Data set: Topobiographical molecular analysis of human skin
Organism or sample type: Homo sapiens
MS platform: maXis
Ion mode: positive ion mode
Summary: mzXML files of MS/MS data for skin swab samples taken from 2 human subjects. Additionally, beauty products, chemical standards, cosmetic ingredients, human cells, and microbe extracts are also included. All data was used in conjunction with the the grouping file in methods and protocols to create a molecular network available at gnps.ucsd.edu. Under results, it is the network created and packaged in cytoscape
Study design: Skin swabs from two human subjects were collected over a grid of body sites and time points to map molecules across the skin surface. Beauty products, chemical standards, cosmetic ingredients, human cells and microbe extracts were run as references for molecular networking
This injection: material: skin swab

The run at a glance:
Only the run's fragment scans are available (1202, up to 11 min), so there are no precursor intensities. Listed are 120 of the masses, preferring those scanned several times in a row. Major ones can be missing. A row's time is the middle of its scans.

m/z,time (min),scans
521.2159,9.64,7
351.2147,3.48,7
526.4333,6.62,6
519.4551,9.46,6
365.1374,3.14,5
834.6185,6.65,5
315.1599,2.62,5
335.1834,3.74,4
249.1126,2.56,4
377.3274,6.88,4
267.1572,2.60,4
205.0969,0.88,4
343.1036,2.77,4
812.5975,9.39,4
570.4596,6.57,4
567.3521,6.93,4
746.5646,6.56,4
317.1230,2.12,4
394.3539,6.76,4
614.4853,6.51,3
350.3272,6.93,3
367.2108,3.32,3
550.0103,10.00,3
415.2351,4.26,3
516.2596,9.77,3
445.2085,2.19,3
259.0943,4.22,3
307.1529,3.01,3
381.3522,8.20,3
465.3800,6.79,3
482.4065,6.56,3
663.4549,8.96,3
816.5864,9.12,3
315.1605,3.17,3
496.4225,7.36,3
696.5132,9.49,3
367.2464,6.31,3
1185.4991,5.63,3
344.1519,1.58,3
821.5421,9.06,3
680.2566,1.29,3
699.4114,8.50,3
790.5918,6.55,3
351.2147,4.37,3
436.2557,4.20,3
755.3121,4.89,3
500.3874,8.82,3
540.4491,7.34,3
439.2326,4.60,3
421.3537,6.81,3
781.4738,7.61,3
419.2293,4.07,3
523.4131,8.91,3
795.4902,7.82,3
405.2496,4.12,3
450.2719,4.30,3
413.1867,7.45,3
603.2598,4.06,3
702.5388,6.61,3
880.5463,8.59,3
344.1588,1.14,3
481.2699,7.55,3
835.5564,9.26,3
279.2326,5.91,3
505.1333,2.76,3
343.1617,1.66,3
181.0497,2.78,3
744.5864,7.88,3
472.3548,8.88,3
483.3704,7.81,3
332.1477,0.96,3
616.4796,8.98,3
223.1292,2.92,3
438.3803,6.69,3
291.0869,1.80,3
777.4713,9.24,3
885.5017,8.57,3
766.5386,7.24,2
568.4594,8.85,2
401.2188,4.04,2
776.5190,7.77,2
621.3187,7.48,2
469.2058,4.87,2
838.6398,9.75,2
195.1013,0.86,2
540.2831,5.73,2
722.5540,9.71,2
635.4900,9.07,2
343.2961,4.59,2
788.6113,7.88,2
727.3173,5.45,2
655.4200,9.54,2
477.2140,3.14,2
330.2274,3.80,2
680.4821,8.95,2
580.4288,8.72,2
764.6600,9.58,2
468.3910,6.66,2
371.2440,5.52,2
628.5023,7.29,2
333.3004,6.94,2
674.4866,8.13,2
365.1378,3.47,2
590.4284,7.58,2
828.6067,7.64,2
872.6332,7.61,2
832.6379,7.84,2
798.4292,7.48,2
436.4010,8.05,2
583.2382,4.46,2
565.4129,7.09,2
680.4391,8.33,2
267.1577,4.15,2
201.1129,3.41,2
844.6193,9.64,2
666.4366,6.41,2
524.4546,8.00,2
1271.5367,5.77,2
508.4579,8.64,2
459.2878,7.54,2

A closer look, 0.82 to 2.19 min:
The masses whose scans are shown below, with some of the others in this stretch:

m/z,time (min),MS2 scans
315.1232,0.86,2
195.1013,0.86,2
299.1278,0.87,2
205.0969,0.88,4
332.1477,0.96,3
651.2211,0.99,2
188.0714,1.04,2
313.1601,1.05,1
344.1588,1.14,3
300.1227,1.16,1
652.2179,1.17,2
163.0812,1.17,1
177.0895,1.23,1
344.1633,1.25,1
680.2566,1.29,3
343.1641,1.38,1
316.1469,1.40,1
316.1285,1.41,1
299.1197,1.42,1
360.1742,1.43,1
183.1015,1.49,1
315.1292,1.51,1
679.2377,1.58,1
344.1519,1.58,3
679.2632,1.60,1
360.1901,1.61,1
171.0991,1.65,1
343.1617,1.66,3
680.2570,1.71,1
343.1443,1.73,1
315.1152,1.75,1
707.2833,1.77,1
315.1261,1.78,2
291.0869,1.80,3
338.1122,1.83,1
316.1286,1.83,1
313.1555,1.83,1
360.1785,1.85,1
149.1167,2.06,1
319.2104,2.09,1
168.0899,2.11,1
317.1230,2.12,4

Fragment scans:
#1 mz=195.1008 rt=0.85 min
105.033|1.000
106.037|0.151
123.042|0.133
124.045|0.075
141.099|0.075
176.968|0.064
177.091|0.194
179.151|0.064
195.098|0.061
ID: Best ion formula, uncertain: C11H15O3+. This ion alone may not settle the call. Confidence 0.58.
Peak assignments:
- 105.033 C7H5O+ (loss of C4H10O2)
- 123.042 C7H7O2+ (loss of C4H8O)
- 177.091 C11H13O2+ (loss of H2O)

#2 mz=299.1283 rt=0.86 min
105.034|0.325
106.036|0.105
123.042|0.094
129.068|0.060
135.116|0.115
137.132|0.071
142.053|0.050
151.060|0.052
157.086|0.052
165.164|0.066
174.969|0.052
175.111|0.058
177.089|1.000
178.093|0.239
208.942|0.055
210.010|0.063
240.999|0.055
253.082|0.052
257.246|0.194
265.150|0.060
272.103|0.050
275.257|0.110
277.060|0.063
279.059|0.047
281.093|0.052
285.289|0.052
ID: Ion C18H19O4+, likely [M+H]+ of C18H18O4; structure open. A better scan would help confirm this. Confidence 0.92.
Structure candidates for C18H18O4 [M+H]+, most likely first:
- 4-benzoyloxybutyl benzoate, O=C(OCCCCOC(=O)c1ccccc1)c1ccccc1, p=15%
- 3-benzoyloxybutyl benzoate, CC(CCOC(=O)c1ccccc1)OC(=O)c1ccccc1, p=8%
- 3-benzoyloxybutan-2-yl benzoate, CC(OC(=O)c1ccccc1)C(C)OC(=O)c1ccccc1, p=4%
- 2-benzoyloxybutyl benzoate, CCC(COC(=O)c1ccccc1)OC(=O)c1ccccc1, p=4%
- other, p=69%
Peak assignments:
- 105.034 C7H5O+
- 123.042 C7H7O2+
- 129.068 C10H9+
- 135.116 C10H15+
- 157.086 C8H13O3+
- 175.111 C12H15O+
- 177.089 C11H13O2+
- 253.082 C16H13O3+ (loss of C2H6O)

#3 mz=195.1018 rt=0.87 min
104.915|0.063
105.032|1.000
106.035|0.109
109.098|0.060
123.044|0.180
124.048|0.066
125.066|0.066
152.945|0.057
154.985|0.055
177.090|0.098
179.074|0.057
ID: Best ion formula, uncertain: C11H15O3+. A better scan would help confirm this. Confidence 0.84.
Structure candidates for C11H14O3 [M+H]+, most likely first:
- Tert-Butyl peroxybenzoate, CC(C)(C)OOC(=O)c1ccccc1, p=17%
- other, p=83%
Peak assignments:
- 105.032 C7H5O+ (loss of C4H10O2)
- 123.044 C7H7O2+ (loss of C4H8O)
- 177.090 C11H13O2+ (loss of H2O)

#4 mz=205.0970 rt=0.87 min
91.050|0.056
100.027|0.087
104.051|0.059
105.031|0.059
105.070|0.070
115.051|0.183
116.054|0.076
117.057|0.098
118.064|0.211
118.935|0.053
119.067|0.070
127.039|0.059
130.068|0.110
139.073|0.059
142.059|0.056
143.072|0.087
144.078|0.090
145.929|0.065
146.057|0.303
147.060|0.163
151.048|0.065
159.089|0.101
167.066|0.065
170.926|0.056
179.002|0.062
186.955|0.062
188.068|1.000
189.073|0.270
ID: [M+H]+ of C11H12N2O2, probably Tryptophan, NC(Cc1c[nH]c2ccccc12)C(=O)O. Confidence 0.87. Likely class: Indoles and derivatives.
Structure candidates for C11H12N2O2 [M+H]+, most likely first:
- Tryptophan, NC(Cc1c[nH]c2ccccc12)C(=O)O, p=87%
- other, p=13%
Peak assignments:
- 91.050 C2H7N2O2+
- 105.070 C8H9+
- 115.051 C4H7N2O2+ (loss of C7H6)
- 118.064 C8H8N+ from *c1c[nH]c2ccccc12
- 139.073 C8H11O2+ (loss of C3H2N2)
- 151.048 C7H7N2O2+ (loss of C4H6)
- 159.089 C10H11N2+ tryptophan immonium
- 188.068 C11H10NO2+ (loss of NH3)

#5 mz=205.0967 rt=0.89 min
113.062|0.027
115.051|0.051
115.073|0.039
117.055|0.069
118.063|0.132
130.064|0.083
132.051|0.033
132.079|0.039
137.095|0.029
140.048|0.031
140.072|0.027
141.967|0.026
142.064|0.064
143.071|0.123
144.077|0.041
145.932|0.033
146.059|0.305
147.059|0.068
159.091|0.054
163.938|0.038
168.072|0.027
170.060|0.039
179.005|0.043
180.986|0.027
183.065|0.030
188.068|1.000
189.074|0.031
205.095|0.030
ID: [M+H]+ of C11H12N2O2, probably Tryptophan, NC(Cc1c[nH]c2ccccc12)C(=O)O. Confidence 0.81. Likely class: Indoles and derivatives.
Structure candidates for C11H12N2O2 [M+H]+, most likely first:
- Tryptophan, NC(Cc1c[nH]c2ccccc12)C(=O)O, p=81%
- other, p=19%
Peak assignments:
- 115.051 C4H7N2O2+ (loss of C7H6)
- 118.063 C8H8N+ from *c1c[nH]c2ccccc12
- 130.064 C9H8N+ indolylmethyl (quinolinium)
- 142.064 C10H8N+ (loss of CH5NO2)
- 146.059 C9H8NO+ (loss of C2H5NO)
- 159.091 C10H11N2+ tryptophan immonium
- 188.068 C11H10NO2+ (loss of NH3)
- 205.095 precursor

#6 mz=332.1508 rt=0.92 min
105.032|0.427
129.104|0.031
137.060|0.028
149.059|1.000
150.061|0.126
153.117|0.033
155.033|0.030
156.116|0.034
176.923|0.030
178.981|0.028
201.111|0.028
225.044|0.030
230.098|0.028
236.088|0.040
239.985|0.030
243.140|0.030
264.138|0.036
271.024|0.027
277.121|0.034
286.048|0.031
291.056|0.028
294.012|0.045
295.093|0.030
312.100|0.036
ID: Tentatively Diethylene glycol dibenzoate, O=C(OCCOCCOC(=O)c1ccccc1)c1ccccc1 (C18H18O5, [M+NH4]+). Confidence 0.51.
Structure candidates for C18H18O5 [M+NH4]+, most likely first:
- Diethylene glycol dibenzoate, O=C(OCCOCCOC(=O)c1ccccc1)c1ccccc1, p=51%
- other, p=49%
Peak assignments:
- 105.032 C7H5O+
- 149.059 C9H9O2+
- 236.088 C12H14NO4+ (loss of C6H8O)

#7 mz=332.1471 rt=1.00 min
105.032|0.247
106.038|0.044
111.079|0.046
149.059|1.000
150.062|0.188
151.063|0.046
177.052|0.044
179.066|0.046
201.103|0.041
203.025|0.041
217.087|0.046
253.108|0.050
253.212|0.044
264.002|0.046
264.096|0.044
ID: Tentatively Diethylene glycol dibenzoate, O=C(OCCOCCOC(=O)c1ccccc1)c1ccccc1 (C18H18O5, [M+NH4]+). Confidence 0.51.
Structure candidates for C18H18O5 [M+NH4]+, most likely first:
- Diethylene glycol dibenzoate, O=C(OCCOCCOC(=O)c1ccccc1)c1ccccc1, p=51%
- other, p=49%
Peak assignments:
- 105.032 C7H5O+
- 111.079 C7H11O+
- 149.059 C9H9O2+
- 177.052 C10H9O3+
- 253.108 C13H17O5+ (loss of C5H5N)

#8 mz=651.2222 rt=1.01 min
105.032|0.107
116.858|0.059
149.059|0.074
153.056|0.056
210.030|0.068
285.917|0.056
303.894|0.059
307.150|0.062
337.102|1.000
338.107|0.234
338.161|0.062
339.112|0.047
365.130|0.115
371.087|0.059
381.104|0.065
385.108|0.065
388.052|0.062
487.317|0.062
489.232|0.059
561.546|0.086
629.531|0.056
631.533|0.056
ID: Appears at about the same time as scan 6, and the two masses fit one molecule, C18H18O5, as [M+NH4]+ there and [2M+Na]+ here. That would make the ion C36H36NaO10+.
Peak assignments:
- 149.059 C9H9O2+
- 381.104 C23H18NaO4+
- 489.232 C32H34NaO3+

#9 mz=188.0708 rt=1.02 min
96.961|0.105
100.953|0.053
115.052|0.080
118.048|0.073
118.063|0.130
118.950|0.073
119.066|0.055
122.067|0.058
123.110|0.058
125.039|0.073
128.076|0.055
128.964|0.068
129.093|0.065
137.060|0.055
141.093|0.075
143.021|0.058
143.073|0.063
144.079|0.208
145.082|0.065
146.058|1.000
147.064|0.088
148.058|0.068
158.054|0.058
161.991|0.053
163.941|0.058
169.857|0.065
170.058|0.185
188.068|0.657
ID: Composition C11H10NO2+; not identified further. Confidence 0.98.
Peak assignments:
- 115.052 C9H7+ (loss of C2H3NO2)
- 118.063 C8H8N+ (loss of C3H2O2)
- 144.079 C10H10N+ (loss of CO2)
- 146.058 C9H8NO+ (loss of C2H2O)
- 170.058 C11H8NO+ (loss of H2O)
- 188.068 precursor

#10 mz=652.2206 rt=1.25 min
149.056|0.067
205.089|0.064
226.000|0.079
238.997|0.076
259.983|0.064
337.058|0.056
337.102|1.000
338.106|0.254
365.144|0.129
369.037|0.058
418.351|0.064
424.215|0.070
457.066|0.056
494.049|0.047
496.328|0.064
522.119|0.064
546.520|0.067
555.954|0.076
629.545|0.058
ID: Best ion formula, uncertain: C36H36NaO10+. What was isolated is the M+1 isotope of that ion. Confidence 0.81.

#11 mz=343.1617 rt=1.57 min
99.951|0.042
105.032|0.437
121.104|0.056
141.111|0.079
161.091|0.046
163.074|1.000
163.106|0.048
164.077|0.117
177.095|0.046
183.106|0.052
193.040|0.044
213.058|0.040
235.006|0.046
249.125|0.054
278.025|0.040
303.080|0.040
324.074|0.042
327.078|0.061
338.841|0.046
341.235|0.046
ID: Best ion formula, uncertain: C19H23N2O4+. A better scan would help confirm this. Confidence 0.75.
Peak assignments:
- 105.032 C7H5O+
- 161.091 C6H13N2O3+
- 163.074 C10H11O2+
- 163.106 C6H15N2O3+
- 249.125 C18H17O+ (loss of CH6N2O3)

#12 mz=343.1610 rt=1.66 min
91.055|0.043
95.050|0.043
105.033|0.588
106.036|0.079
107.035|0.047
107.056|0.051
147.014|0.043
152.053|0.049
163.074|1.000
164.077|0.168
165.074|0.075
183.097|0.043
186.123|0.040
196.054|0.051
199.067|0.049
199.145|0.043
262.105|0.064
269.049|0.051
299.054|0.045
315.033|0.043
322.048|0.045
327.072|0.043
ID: Best ion formula, uncertain: C19H23N2O4+. A better scan would help confirm this. Confidence 0.73.
Peak assignments:
- 91.055 C7H7+
- 95.050 C6H7O+
- 105.033 C7H5O+
- 163.074 C10H11O2+
- 262.105 C14H16NO4+ (loss of C5H7N)

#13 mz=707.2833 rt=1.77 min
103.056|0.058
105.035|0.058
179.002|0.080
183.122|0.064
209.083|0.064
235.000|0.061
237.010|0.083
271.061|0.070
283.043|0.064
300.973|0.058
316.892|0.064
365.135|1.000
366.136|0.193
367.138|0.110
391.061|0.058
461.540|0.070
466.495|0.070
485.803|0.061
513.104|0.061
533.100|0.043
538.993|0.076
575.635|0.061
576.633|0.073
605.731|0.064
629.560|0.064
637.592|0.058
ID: Best ion formula, uncertain: C40H44NaO10+. This ion alone may not settle the call. Confidence 0.74.

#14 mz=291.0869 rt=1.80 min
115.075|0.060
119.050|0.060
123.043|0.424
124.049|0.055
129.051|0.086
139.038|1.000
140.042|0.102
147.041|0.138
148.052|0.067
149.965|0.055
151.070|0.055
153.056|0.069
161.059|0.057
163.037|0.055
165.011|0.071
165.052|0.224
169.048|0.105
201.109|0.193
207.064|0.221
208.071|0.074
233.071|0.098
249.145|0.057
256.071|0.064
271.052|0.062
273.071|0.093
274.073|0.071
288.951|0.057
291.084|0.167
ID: Tentatively epicatechin, Oc1cc(O)c2c(c1)OC(c1ccc(O)c(O)c1)C(O)C2 or a related isomer (C15H14O6, [M+H]+). Confidence 0.52.
Structure candidates for C15H14O6 [M+H]+, most likely first:
- epicatechin, Oc1cc(O)c2c(c1)OC(c1ccc(O)c(O)c1)C(O)C2, p=24%
- 2-(2,3-dihydroxyphenyl)-3,4-dihydro-2H-chromene-3,5,7-triol, Oc1cc(O)c2c(c1)OC(c1cccc(O)c1O)C(O)C2, p=6%
- 3`,4,4`,5,7-Pentahydroxyflavan, Oc1cc(O)c2c(c1)OC(c1ccc(O)c(O)c1)CC2O, p=5%
- other, p=65%
Peak assignments:
- 119.050 C8H7O+
- 123.043 C7H7O2+
- 139.038 C7H7O3+
- 161.059 C10H9O2+
- 163.037 C9H7O3+
- 165.052 C9H9O3+
- 169.048 C8H9O4+
- 207.064 C11H11O4+ (loss of C4H4O2)
- 273.071 C15H13O5+ (loss of H2O)
- 291.084 precursor

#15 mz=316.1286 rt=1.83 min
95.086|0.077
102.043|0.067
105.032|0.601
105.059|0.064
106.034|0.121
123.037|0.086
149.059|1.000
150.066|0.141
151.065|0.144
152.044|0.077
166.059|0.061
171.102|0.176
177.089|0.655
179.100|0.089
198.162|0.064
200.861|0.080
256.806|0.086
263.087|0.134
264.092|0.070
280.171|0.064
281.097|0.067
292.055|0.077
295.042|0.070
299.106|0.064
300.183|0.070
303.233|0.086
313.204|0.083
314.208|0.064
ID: Best ion formula, uncertain: C16H18N3O4+. Confidence 0.55.
Peak assignments:
- 95.086 C7H11+
- 105.032 C7H5O+
- 149.059 C9H9O2+
- 150.066 C7H8N3O+
- 152.044 C6H6N3O2+
- 166.059 C7H8N3O2+
- 177.089 C11H13O2+

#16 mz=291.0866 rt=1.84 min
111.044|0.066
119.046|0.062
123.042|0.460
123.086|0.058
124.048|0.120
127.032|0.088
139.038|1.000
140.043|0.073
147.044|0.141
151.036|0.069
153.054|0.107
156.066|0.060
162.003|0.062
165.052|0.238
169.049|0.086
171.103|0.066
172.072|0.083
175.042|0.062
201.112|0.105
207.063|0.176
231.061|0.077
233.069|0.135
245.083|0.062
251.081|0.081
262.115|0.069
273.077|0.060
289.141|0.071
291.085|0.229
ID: Composition C15H15O6+; not identified further. Confidence 1.00.
Structure candidates for C15H14O6 [M+H]+, most likely first:
- epicatechin, Oc1cc(O)c2c(c1)OC(c1ccc(O)c(O)c1)C(O)C2, p=23%
- 2-(2,3-dihydroxyphenyl)-3,4-dihydro-2H-chromene-3,5,7-triol, Oc1cc(O)c2c(c1)OC(c1cccc(O)c1O)C(O)C2, p=6%
- other, p=71%
Peak assignments:
- 111.044 C6H7O2+
- 123.042 C7H7O2+
- 139.038 C7H7O3+
- 147.044 C9H7O2+
- 153.054 C8H9O3+
- 169.049 C8H9O4+
- 207.063 C11H11O4+ (loss of C4H4O2)
- 273.077 C15H13O5+ (loss of H2O)
- 291.085 precursor

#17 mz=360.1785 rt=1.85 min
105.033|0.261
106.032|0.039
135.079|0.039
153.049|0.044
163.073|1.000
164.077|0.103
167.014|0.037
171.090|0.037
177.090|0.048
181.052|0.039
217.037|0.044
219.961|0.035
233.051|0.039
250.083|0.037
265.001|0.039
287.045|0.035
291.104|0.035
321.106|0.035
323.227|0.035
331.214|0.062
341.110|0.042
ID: Likely Di(propylene glycol) dibenzoate, CC(COCC(C)OC(=O)c1ccccc1)OC(=O)c1ccccc1 or a close isomer (C20H22O5, [M+NH4]+). Confidence 0.79. Likely class: Benzene and substituted derivatives.
Structure candidates for C20H22O5 [M+NH4]+, most likely first:
- Di(propylene glycol) dibenzoate, CC(COCC(C)OC(=O)c1ccccc1)OC(=O)c1ccccc1, p=30%
- 2-(2-benzoyloxypropoxy)propyl benzoate, CC(COC(=O)c1ccccc1)OCC(C)OC(=O)c1ccccc1, p=14%
- 2-(1-benzoyloxypropan-2-yloxy)propyl benzoate, CC(COC(=O)c1ccccc1)OC(C)COC(=O)c1ccccc1, p=6%
- 3-(3-benzoyloxypropoxy)propyl benzoate, O=C(OCCCOCCCOC(=O)c1ccccc1)c1ccccc1, p=4%
- other, p=46%
Peak assignments:
- 105.033 C7H5O+
- 163.073 C10H11O2+
- 177.090 C11H13O2+

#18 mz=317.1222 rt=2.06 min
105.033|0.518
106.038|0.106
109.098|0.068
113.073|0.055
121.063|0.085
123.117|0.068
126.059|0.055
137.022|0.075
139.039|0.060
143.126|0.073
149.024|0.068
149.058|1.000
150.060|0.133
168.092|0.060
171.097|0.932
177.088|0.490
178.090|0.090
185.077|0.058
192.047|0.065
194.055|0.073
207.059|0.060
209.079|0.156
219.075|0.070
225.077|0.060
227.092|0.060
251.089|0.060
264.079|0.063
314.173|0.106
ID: Ion C14H21O8+, likely [M+H]+ of C14H20O8; structure open. A better scan would help confirm this. Confidence 0.86.
Peak assignments:
- 105.033 C7H5O+
- 121.063 C8H9O+
- 123.117 C9H15+
- 137.022 C7H5O3+
- 139.039 C7H7O3+
- 149.058 C9H9O2+
- 177.088 C11H13O2+
- 209.079 C11H13O4+
- 225.077 C11H13O5+ (loss of C3H8O3)
- 227.092 C11H15O5+ (loss of C3H6O3)
- 251.089 C13H15O5+

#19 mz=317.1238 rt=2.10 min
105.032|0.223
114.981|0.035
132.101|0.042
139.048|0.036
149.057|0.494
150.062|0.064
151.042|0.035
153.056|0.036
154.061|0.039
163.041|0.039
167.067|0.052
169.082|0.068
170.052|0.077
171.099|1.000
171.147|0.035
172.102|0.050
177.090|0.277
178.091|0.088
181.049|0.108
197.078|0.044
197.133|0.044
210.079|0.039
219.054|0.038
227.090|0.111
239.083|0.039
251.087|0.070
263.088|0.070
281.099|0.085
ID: Ion C14H21O8+, likely [M+H]+ of C14H20O8; structure open. A better scan would help confirm this. Confidence 0.85.
Peak assignments:
- 105.032 C7H5O+
- 149.057 C9H9O2+
- 171.099 C9H15O3+
- 177.090 C11H13O2+
- 181.049 C9H9O4+
- 197.078 C10H13O4+
- 227.090 C11H15O5+ (loss of C3H6O3)
- 263.088 C14H15O5+ (loss of 3 H2O)
- 281.099 C14H17O6+ (loss of 2 H2O)

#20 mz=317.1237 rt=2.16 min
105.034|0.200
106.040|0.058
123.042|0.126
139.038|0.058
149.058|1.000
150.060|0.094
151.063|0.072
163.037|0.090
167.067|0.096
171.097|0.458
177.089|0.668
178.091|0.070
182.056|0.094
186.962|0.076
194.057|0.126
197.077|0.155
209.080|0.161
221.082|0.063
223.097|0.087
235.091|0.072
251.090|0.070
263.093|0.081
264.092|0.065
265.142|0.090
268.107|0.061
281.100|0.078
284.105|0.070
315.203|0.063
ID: Ion C14H21O8+, likely [M+H]+ of C14H20O8; structure open. A better scan would help confirm this. Confidence 0.80.
Peak assignments:
- 105.034 C7H5O+
- 123.042 C7H7O2+
- 139.038 C7H7O3+
- 149.058 C9H9O2+
- 163.037 C9H7O3+
- 167.067 C9H11O3+
- 177.089 C11H13O2+
- 209.080 C11H13O4+
- 221.082 C12H13O4+
- 223.097 C12H15O4+ (loss of C2H6O4)
- 251.090 C13H15O5+
- 263.093 C14H15O5+ (loss of 3 H2O)
- 281.100 C14H17O6+ (loss of 2 H2O)

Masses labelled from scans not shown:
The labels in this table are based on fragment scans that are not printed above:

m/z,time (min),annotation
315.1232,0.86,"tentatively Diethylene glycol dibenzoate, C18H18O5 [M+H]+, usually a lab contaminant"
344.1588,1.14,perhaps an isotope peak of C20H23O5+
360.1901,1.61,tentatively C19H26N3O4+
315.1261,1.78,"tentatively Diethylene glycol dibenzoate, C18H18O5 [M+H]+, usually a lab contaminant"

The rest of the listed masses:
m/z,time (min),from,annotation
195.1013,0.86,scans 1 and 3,tentatively C11H15O3+
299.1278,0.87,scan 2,probably C18H18O4 [M+H]+
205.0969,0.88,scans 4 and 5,"likely Tryptophan, C11H12N2O2 [M+H]+"
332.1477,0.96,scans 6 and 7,"tentatively Diethylene glycol dibenzoate, C18H18O5 [M+NH4]+, usually a lab contaminant"
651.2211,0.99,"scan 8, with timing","probably [2M+Na]+ of the molecule that gives 332.1477 (tentatively Diethylene glycol dibenzoate), usually a lab contaminant"
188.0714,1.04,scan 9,C11H10NO2+
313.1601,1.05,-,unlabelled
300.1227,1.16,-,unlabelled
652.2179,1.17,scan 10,perhaps an isotope peak of C36H36NaO10+
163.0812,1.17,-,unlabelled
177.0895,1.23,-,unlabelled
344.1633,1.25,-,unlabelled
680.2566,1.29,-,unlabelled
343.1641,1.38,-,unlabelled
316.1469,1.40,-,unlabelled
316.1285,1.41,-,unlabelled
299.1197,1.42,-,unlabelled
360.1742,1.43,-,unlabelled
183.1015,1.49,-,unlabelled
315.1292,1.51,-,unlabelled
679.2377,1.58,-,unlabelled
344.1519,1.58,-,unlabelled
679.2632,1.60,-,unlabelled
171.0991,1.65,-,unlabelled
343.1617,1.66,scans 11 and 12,tentatively C19H23N2O4+
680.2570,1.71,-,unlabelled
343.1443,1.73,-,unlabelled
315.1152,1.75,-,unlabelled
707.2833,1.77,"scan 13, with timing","probably [2M+Na]+ of the molecule that gives 360.1785 (likely Di(propylene glycol) dibenzoate or an isomer), usually a lab contaminant"
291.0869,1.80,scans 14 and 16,"tentatively epicatechin or an isomer, C15H14O6 [M+H]+"
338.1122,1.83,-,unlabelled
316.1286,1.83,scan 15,tentatively C16H18N3O4+
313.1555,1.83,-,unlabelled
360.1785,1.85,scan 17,"likely Di(propylene glycol) dibenzoate or an isomer, C20H22O5 [M+NH4]+, usually a lab contaminant"
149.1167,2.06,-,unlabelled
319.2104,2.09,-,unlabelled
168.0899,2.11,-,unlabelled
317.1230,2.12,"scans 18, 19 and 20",probably C14H20O8 [M+H]+

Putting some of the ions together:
- At 0.96 min, 2 masses probably come from one molecule, tentatively Diethylene glycol dibenzoate (C18H18O5), usually a lab contaminant: 332.1477 [M+NH4]+ and 651.2211 [2M+Na]+.
- At 1.85 min, 2 masses probably come from one molecule, likely Di(propylene glycol) dibenzoate or an isomer (C20H22O5), usually a lab contaminant: 360.1785 [M+NH4]+ and 707.2833 [2M+Na]+.